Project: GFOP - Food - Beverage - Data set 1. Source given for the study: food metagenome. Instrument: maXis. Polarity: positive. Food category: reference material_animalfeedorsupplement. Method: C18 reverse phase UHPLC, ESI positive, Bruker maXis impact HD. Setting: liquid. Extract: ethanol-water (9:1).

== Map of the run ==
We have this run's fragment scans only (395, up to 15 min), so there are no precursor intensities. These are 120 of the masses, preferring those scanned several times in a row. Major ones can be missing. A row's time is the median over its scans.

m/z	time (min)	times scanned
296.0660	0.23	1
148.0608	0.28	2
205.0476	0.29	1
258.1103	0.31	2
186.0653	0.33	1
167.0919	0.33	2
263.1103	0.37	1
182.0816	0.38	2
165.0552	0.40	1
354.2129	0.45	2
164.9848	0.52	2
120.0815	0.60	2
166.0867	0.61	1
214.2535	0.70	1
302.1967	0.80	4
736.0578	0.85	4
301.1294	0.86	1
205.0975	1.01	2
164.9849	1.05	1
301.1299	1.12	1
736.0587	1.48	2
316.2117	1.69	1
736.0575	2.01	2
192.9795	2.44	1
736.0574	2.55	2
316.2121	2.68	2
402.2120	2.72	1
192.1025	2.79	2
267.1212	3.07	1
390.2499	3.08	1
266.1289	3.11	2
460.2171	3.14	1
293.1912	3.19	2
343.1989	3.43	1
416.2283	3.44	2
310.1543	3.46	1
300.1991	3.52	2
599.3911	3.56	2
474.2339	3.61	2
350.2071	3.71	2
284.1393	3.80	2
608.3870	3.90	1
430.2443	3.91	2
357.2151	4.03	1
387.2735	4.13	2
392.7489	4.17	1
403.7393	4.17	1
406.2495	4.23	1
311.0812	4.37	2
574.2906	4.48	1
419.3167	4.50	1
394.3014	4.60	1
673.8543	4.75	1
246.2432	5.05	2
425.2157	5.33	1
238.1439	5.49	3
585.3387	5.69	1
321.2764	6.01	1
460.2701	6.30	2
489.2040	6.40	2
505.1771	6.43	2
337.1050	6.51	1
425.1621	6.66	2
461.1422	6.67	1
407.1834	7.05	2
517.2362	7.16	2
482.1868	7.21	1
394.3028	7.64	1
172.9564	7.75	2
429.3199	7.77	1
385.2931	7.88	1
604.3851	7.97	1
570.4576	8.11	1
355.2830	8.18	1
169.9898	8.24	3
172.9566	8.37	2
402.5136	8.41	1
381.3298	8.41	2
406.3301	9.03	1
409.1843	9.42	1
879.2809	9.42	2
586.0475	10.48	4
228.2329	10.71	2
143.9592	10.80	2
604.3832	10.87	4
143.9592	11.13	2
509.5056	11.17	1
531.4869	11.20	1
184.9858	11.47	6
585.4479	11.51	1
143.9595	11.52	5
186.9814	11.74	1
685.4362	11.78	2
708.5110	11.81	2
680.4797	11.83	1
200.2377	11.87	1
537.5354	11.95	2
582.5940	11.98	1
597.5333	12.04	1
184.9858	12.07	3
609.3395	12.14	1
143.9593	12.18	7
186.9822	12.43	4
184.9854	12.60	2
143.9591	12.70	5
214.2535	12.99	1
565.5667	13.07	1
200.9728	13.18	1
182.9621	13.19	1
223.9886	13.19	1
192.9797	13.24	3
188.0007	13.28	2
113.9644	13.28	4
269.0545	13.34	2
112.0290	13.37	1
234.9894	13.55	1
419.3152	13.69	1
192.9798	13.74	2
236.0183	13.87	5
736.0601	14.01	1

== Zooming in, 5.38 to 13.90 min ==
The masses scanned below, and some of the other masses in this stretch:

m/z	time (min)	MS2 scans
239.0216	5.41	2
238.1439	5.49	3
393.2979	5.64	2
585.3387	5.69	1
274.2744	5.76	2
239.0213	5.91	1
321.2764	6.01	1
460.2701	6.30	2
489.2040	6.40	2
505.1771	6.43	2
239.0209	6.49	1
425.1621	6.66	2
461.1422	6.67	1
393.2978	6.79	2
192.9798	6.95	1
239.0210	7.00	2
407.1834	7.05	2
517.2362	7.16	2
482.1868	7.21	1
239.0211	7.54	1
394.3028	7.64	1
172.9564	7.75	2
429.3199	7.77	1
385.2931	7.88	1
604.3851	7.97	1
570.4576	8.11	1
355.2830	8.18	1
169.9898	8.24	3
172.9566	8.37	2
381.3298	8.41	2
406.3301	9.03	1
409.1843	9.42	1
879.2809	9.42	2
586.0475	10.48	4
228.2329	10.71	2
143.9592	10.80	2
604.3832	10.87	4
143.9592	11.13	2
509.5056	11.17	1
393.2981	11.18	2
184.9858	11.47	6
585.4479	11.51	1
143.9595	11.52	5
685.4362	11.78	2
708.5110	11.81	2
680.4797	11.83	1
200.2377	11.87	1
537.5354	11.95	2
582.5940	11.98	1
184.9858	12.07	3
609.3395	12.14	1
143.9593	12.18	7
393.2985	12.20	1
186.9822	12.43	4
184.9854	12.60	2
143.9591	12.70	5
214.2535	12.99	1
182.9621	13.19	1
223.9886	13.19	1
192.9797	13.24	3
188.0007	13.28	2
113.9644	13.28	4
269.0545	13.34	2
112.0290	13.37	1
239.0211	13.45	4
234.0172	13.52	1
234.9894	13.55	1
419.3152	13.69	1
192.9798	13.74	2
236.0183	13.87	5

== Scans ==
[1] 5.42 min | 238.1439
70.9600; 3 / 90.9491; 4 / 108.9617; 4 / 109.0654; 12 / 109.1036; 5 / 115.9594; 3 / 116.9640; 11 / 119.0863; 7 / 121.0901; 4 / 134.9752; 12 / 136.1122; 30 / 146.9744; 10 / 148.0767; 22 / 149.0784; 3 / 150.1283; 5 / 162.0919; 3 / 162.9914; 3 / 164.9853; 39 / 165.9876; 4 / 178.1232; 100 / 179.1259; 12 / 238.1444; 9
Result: Ion formula probably C13H20NO3+. Confidence 0.67.
Peaks: 109.0654 C7H9O+ (C6H11NO2 lost); 119.0863 C9H11+ (C4H9NO3 lost); 136.1122 C9H14N+ (C4H6O3 lost); 148.0767 C9H10NO+ (C4H10O2 lost); 150.1283 C10H16N+ (C3H4O3 lost); 178.1232 C11H16NO+ (C2H4O2 lost); 238.1444 precursor

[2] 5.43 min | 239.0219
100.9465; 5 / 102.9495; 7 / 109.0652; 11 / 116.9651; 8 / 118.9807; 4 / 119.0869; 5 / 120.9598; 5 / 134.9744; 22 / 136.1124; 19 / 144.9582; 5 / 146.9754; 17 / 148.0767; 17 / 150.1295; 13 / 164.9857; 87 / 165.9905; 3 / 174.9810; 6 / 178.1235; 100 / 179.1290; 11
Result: No formula scored well. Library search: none.

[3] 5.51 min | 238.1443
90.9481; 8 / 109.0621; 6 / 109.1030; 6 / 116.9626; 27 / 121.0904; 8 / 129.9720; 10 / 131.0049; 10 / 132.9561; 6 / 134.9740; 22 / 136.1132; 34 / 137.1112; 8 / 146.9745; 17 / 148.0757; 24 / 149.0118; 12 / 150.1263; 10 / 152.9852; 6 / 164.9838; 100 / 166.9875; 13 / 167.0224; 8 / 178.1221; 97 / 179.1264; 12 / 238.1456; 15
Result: Ion formula C13H20NO3+; adduct and structure open. A better scan would help confirm this. Some main peaks are unassigned, so the spectrum may be mixed.

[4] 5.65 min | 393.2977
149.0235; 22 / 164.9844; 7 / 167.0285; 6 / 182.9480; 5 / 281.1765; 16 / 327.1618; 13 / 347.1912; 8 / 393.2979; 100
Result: Ion formula C22H42NaO4+; adduct and structure open.

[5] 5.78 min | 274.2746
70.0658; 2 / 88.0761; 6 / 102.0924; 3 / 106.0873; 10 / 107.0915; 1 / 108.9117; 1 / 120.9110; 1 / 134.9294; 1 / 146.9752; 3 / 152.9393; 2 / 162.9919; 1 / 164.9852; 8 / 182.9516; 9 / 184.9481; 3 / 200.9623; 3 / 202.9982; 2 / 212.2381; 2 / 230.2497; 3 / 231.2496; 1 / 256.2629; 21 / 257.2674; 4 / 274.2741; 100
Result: Ion formula C16H36NO2+; adduct and structure open.

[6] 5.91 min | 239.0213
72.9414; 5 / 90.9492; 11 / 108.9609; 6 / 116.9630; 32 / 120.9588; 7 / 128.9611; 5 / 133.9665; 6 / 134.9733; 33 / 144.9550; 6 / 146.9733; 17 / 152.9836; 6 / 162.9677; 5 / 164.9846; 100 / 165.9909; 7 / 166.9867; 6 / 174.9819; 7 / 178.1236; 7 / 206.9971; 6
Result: Likely inorganic or metal-containing ion. Confidence 0.80.

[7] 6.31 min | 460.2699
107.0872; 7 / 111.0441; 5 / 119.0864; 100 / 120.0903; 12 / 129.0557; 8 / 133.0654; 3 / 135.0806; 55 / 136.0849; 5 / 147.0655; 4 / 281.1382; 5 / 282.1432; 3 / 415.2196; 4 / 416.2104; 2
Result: Ion C26H38NO6+, likely [M+NH4]+ of C26H34O6; structure open. A better scan would help confirm this. Confidence 0.75.
Peaks: 107.0872 C8H11+; 111.0441 C6H7O2+; 119.0864 C9H11+; 129.0557 C6H9O3+; 135.0806 C9H11O+

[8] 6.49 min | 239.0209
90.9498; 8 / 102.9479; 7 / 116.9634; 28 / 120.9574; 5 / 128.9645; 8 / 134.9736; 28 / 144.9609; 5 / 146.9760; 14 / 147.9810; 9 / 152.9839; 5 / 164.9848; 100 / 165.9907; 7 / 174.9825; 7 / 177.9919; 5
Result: Likely inorganic or metal-containing ion. Confidence 0.80.

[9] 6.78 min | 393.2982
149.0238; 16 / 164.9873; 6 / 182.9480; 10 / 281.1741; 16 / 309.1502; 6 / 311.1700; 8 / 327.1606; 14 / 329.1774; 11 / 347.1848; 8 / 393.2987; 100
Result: Ion formula probably C22H42NaO4+.

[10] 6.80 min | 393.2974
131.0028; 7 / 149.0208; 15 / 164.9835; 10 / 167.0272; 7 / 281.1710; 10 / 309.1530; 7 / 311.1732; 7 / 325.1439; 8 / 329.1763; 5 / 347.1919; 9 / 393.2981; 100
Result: Ion formula probably C22H42NaO4+.

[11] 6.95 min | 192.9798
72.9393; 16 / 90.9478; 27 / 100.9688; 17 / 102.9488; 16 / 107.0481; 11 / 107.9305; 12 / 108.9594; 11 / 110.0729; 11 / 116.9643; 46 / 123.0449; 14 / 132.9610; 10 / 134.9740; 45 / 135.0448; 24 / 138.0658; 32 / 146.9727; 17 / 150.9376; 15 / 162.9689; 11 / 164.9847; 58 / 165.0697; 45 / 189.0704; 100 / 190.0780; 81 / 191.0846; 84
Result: Neutral losses: CO to 164.9847, CH2O to 162.9689. No formula scored well. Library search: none.

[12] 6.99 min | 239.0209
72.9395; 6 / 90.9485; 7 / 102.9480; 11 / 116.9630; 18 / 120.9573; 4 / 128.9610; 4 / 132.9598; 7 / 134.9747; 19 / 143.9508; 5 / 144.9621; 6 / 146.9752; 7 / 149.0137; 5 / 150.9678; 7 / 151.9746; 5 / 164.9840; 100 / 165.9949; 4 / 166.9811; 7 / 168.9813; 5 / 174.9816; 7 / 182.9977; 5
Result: Likely inorganic or metal-containing ion. Confidence 0.80.

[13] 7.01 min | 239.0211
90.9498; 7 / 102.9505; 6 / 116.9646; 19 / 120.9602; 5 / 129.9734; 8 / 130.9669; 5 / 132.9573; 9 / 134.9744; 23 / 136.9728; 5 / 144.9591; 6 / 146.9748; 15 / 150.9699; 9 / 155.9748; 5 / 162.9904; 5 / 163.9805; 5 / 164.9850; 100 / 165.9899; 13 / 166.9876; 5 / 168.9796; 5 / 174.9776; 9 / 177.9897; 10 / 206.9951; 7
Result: Likely inorganic or metal-containing ion. Confidence 0.80.

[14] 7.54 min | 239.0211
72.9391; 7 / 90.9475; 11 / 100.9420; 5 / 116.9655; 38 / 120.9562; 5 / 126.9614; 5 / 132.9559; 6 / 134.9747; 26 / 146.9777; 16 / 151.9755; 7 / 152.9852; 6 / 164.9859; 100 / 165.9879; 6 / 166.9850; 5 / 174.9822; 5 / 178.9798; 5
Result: Likely inorganic or metal-containing ion. Confidence 0.80.

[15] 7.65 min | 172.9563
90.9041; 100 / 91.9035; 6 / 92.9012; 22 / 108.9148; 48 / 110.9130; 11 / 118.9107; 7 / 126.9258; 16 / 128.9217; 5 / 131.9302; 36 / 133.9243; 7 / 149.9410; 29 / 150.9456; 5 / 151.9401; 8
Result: Likely inorganic or metal-containing ion. Confidence 0.80.

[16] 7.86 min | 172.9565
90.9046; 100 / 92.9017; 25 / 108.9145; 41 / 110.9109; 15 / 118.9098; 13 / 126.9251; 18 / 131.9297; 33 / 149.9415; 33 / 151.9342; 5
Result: Likely inorganic or metal-containing ion. Confidence 0.80.

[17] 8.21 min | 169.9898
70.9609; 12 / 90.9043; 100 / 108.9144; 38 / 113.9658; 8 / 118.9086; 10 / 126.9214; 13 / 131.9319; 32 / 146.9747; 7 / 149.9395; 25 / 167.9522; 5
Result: Likely inorganic or metal-containing ion. Confidence 0.80.

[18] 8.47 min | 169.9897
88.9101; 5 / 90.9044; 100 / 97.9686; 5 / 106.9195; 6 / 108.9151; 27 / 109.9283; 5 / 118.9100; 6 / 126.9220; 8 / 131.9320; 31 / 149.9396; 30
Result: Likely inorganic or metal-containing ion. Confidence 0.80.

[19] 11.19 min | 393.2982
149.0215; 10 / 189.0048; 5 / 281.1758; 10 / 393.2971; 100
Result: Tentatively Di(2-ethylhexyl) adipate, CCCCC(CC)COC(=O)CCCCC(=O)OCC(CC)CCCC or a related isomer (C22H42O4, [M+Na]+). Confidence 0.52.
Ranked candidates for C22H42O4 [M+Na]+: 0.48 Di(2-ethylhexyl) adipate, CCCCC(CC)COC(=O)CCCCC(=O)OCC(CC)CCCC; 0.52 other
Peaks: 281.1758 C14H26NaO4+ (C8H16 lost); 393.2971 precursor

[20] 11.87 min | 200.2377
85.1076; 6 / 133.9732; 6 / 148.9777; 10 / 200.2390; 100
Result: Ion formula C13H30N+; adduct and structure open.

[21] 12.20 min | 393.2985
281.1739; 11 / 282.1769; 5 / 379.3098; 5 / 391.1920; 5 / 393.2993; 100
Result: Likely Di(2-ethylhexyl) adipate, CCCCC(CC)COC(=O)CCCCC(=O)OCC(CC)CCCC or a close isomer (C22H42O4, [M+Na]+).

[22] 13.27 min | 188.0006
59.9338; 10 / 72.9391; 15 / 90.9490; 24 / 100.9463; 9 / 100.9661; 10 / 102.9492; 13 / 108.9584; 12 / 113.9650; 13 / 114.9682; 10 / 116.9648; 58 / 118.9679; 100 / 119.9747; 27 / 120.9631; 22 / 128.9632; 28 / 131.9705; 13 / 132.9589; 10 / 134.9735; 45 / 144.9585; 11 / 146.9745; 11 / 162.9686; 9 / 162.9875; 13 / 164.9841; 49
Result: Likely inorganic or metal-containing ion. Confidence 0.80.

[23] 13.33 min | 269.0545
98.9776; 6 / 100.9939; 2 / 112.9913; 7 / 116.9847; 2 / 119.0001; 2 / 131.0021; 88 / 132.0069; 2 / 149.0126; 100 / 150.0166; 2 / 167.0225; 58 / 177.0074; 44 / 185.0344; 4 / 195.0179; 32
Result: Likely metal adduct ion. Confidence 0.70.

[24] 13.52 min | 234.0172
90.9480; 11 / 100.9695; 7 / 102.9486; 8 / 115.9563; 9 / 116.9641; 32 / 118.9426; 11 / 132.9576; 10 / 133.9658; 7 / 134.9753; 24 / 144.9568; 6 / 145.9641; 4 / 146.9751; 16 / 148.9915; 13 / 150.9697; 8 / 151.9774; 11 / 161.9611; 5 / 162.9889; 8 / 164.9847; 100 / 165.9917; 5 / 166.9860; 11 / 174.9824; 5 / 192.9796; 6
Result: Likely inorganic or metal-containing ion. Confidence 0.80.

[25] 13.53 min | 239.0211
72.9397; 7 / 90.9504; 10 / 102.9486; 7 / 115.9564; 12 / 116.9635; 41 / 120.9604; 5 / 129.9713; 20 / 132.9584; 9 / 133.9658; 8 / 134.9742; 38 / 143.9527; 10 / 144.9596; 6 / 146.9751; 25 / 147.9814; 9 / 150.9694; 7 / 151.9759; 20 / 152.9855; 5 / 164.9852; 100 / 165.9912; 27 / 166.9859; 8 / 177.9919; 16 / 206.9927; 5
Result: Likely inorganic or metal-containing ion. Confidence 0.80.

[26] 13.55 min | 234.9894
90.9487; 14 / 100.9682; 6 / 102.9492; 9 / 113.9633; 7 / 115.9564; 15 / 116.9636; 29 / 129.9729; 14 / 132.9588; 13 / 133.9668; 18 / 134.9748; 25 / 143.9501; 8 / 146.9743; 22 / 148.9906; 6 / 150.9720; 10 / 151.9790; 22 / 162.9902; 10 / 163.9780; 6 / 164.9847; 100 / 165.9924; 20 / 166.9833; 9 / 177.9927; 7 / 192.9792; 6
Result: Likely inorganic or metal-containing ion. Confidence 0.80.

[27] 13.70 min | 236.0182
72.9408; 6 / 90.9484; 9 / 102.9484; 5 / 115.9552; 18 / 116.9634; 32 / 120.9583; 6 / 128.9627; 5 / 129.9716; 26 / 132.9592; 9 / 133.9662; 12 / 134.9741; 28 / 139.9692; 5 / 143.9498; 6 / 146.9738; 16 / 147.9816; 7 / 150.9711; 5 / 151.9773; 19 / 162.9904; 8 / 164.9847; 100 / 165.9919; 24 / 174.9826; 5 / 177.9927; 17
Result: Likely inorganic or metal-containing ion. Confidence 0.80.

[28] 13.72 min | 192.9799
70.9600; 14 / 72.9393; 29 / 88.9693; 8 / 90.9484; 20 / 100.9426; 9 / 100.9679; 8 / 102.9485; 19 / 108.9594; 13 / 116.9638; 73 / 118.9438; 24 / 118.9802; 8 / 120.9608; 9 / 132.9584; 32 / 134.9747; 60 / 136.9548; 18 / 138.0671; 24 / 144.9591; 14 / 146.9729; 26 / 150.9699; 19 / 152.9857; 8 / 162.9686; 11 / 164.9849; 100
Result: Likely inorganic or metal-containing ion. Confidence 0.80.

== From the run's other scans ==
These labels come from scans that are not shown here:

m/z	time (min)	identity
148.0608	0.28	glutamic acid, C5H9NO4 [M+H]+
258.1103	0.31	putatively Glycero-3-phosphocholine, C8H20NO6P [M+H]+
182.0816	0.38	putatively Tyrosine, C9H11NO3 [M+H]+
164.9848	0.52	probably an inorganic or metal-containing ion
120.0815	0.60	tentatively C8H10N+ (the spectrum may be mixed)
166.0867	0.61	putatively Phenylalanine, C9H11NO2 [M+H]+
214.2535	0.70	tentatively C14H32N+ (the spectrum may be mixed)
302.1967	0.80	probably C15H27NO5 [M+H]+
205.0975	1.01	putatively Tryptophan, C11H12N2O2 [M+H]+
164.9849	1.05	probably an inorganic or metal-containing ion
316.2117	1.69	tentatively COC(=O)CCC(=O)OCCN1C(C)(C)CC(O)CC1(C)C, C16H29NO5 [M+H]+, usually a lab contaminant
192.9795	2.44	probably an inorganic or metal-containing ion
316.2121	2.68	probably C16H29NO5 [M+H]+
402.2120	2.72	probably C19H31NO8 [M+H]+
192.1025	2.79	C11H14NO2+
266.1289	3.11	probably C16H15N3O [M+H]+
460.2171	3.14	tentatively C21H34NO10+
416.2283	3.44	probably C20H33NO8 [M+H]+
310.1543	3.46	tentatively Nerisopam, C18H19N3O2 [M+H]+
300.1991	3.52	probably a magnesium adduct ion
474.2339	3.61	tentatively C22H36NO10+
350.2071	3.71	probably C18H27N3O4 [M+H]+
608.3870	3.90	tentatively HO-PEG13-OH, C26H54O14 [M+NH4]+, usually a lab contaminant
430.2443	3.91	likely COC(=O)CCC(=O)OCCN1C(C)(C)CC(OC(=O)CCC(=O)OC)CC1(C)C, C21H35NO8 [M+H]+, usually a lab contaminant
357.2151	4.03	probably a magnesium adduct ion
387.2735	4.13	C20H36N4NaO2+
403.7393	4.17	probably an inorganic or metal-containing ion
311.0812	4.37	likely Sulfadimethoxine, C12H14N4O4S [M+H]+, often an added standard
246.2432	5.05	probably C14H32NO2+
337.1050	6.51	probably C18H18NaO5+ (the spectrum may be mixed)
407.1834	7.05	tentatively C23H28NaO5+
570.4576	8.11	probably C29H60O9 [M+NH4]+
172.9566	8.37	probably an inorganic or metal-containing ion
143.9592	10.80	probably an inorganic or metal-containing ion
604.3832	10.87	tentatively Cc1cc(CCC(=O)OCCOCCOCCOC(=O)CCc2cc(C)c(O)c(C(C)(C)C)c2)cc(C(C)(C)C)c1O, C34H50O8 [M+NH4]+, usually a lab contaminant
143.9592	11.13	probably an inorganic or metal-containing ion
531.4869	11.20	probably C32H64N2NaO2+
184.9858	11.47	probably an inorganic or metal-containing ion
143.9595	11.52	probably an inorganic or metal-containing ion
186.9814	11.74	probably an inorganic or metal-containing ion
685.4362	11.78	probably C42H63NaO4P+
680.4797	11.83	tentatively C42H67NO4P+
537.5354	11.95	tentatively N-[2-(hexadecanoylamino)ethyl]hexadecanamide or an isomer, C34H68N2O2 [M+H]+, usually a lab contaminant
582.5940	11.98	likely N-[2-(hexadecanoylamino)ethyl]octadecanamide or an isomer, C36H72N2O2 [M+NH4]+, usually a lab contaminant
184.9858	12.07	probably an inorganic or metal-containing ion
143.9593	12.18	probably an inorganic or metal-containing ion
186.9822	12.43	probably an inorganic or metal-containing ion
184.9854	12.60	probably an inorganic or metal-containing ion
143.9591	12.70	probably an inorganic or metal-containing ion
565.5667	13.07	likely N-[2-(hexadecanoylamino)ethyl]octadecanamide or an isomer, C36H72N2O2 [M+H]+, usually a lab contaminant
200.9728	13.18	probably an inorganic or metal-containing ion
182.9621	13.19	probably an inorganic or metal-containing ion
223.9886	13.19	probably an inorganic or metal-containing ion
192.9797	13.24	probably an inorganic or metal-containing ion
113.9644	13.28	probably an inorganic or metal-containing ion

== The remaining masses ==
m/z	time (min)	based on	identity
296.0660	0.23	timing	probably [M+K]+ of the molecule that gives 258.1103 (putatively Glycero-3-phosphocholine)
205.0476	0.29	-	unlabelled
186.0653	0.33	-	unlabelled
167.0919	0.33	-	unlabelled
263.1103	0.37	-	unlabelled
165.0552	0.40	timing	probably [M+H-NH3]+ of the molecule that gives 182.0816 (putatively Tyrosine)
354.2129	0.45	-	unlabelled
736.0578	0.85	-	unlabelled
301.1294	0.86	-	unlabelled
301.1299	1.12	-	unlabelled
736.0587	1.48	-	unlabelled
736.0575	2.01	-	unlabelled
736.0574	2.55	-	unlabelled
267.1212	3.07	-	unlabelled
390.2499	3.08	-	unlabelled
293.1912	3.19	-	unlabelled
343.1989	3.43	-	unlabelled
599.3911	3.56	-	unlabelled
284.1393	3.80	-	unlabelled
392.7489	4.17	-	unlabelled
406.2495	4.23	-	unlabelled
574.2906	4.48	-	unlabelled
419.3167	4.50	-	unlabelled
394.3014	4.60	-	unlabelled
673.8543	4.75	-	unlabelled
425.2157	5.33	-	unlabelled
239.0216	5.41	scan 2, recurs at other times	unlabelled (perhaps background, or a peak's tail)
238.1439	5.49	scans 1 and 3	tentatively C13H20NO3+
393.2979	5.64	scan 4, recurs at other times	probably C22H42NaO4+ (perhaps background, or a peak's tail)
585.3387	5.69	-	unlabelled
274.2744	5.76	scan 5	probably C16H36NO2+
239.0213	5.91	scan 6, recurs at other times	probably an inorganic or metal-containing ion (perhaps background, or a peak's tail)
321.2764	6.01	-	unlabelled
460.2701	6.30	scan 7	probably C26H34O6 [M+NH4]+
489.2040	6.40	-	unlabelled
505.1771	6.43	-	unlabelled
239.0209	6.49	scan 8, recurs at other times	probably an inorganic or metal-containing ion (perhaps background, or a peak's tail)
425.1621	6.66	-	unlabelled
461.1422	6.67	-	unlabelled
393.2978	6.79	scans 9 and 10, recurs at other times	tentatively C22H42NaO4+ (perhaps background, or a peak's tail)
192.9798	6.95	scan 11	unlabelled
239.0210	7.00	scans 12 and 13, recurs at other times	probably an inorganic or metal-containing ion (perhaps background, or a peak's tail)
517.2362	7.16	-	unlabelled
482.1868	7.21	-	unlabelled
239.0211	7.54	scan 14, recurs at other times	probably an inorganic or metal-containing ion (perhaps background, or a peak's tail)
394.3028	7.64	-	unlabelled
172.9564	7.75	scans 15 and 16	probably an inorganic or metal-containing ion
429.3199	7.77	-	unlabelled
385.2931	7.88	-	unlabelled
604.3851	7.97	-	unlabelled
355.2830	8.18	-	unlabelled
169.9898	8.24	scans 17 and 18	probably an inorganic or metal-containing ion
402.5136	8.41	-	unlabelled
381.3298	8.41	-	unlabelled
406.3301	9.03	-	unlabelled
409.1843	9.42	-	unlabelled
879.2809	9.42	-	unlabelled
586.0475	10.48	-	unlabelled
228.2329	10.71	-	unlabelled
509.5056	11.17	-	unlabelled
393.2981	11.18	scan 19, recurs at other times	tentatively Di(2-ethylhexyl) adipate or an isomer, C22H42O4 [M+Na]+, usually a lab contaminant (perhaps background, or a peak's tail)
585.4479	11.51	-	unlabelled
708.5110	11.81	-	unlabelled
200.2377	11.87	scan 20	probably C13H30N+
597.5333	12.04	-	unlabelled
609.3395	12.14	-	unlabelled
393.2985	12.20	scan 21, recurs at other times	likely Di(2-ethylhexyl) adipate or an isomer, C22H42O4 [M+Na]+, usually a lab contaminant (perhaps background, or a peak's tail)
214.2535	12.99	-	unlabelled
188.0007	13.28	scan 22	probably an inorganic or metal-containing ion
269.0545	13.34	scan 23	probably a metal adduct ion
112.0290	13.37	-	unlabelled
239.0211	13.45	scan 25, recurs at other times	probably an inorganic or metal-containing ion (perhaps background, or a peak's tail)
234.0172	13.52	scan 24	probably an inorganic or metal-containing ion
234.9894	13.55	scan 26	probably an inorganic or metal-containing ion
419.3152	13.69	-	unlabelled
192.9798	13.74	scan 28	probably an inorganic or metal-containing ion
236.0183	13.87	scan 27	probably an inorganic or metal-containing ion
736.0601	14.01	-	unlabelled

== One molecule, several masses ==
- At 0.31 min, 2 masses probably come from one molecule, putatively Glycero-3-phosphocholine (C8H20NO6P): 258.1103 [M+H]+ and 296.0660 [M+K]+.
- At 0.38 min, 2 masses probably come from one molecule, putatively Tyrosine (C9H11NO3): 182.0816 [M+H]+ and 165.0552 [M+H-NH3]+.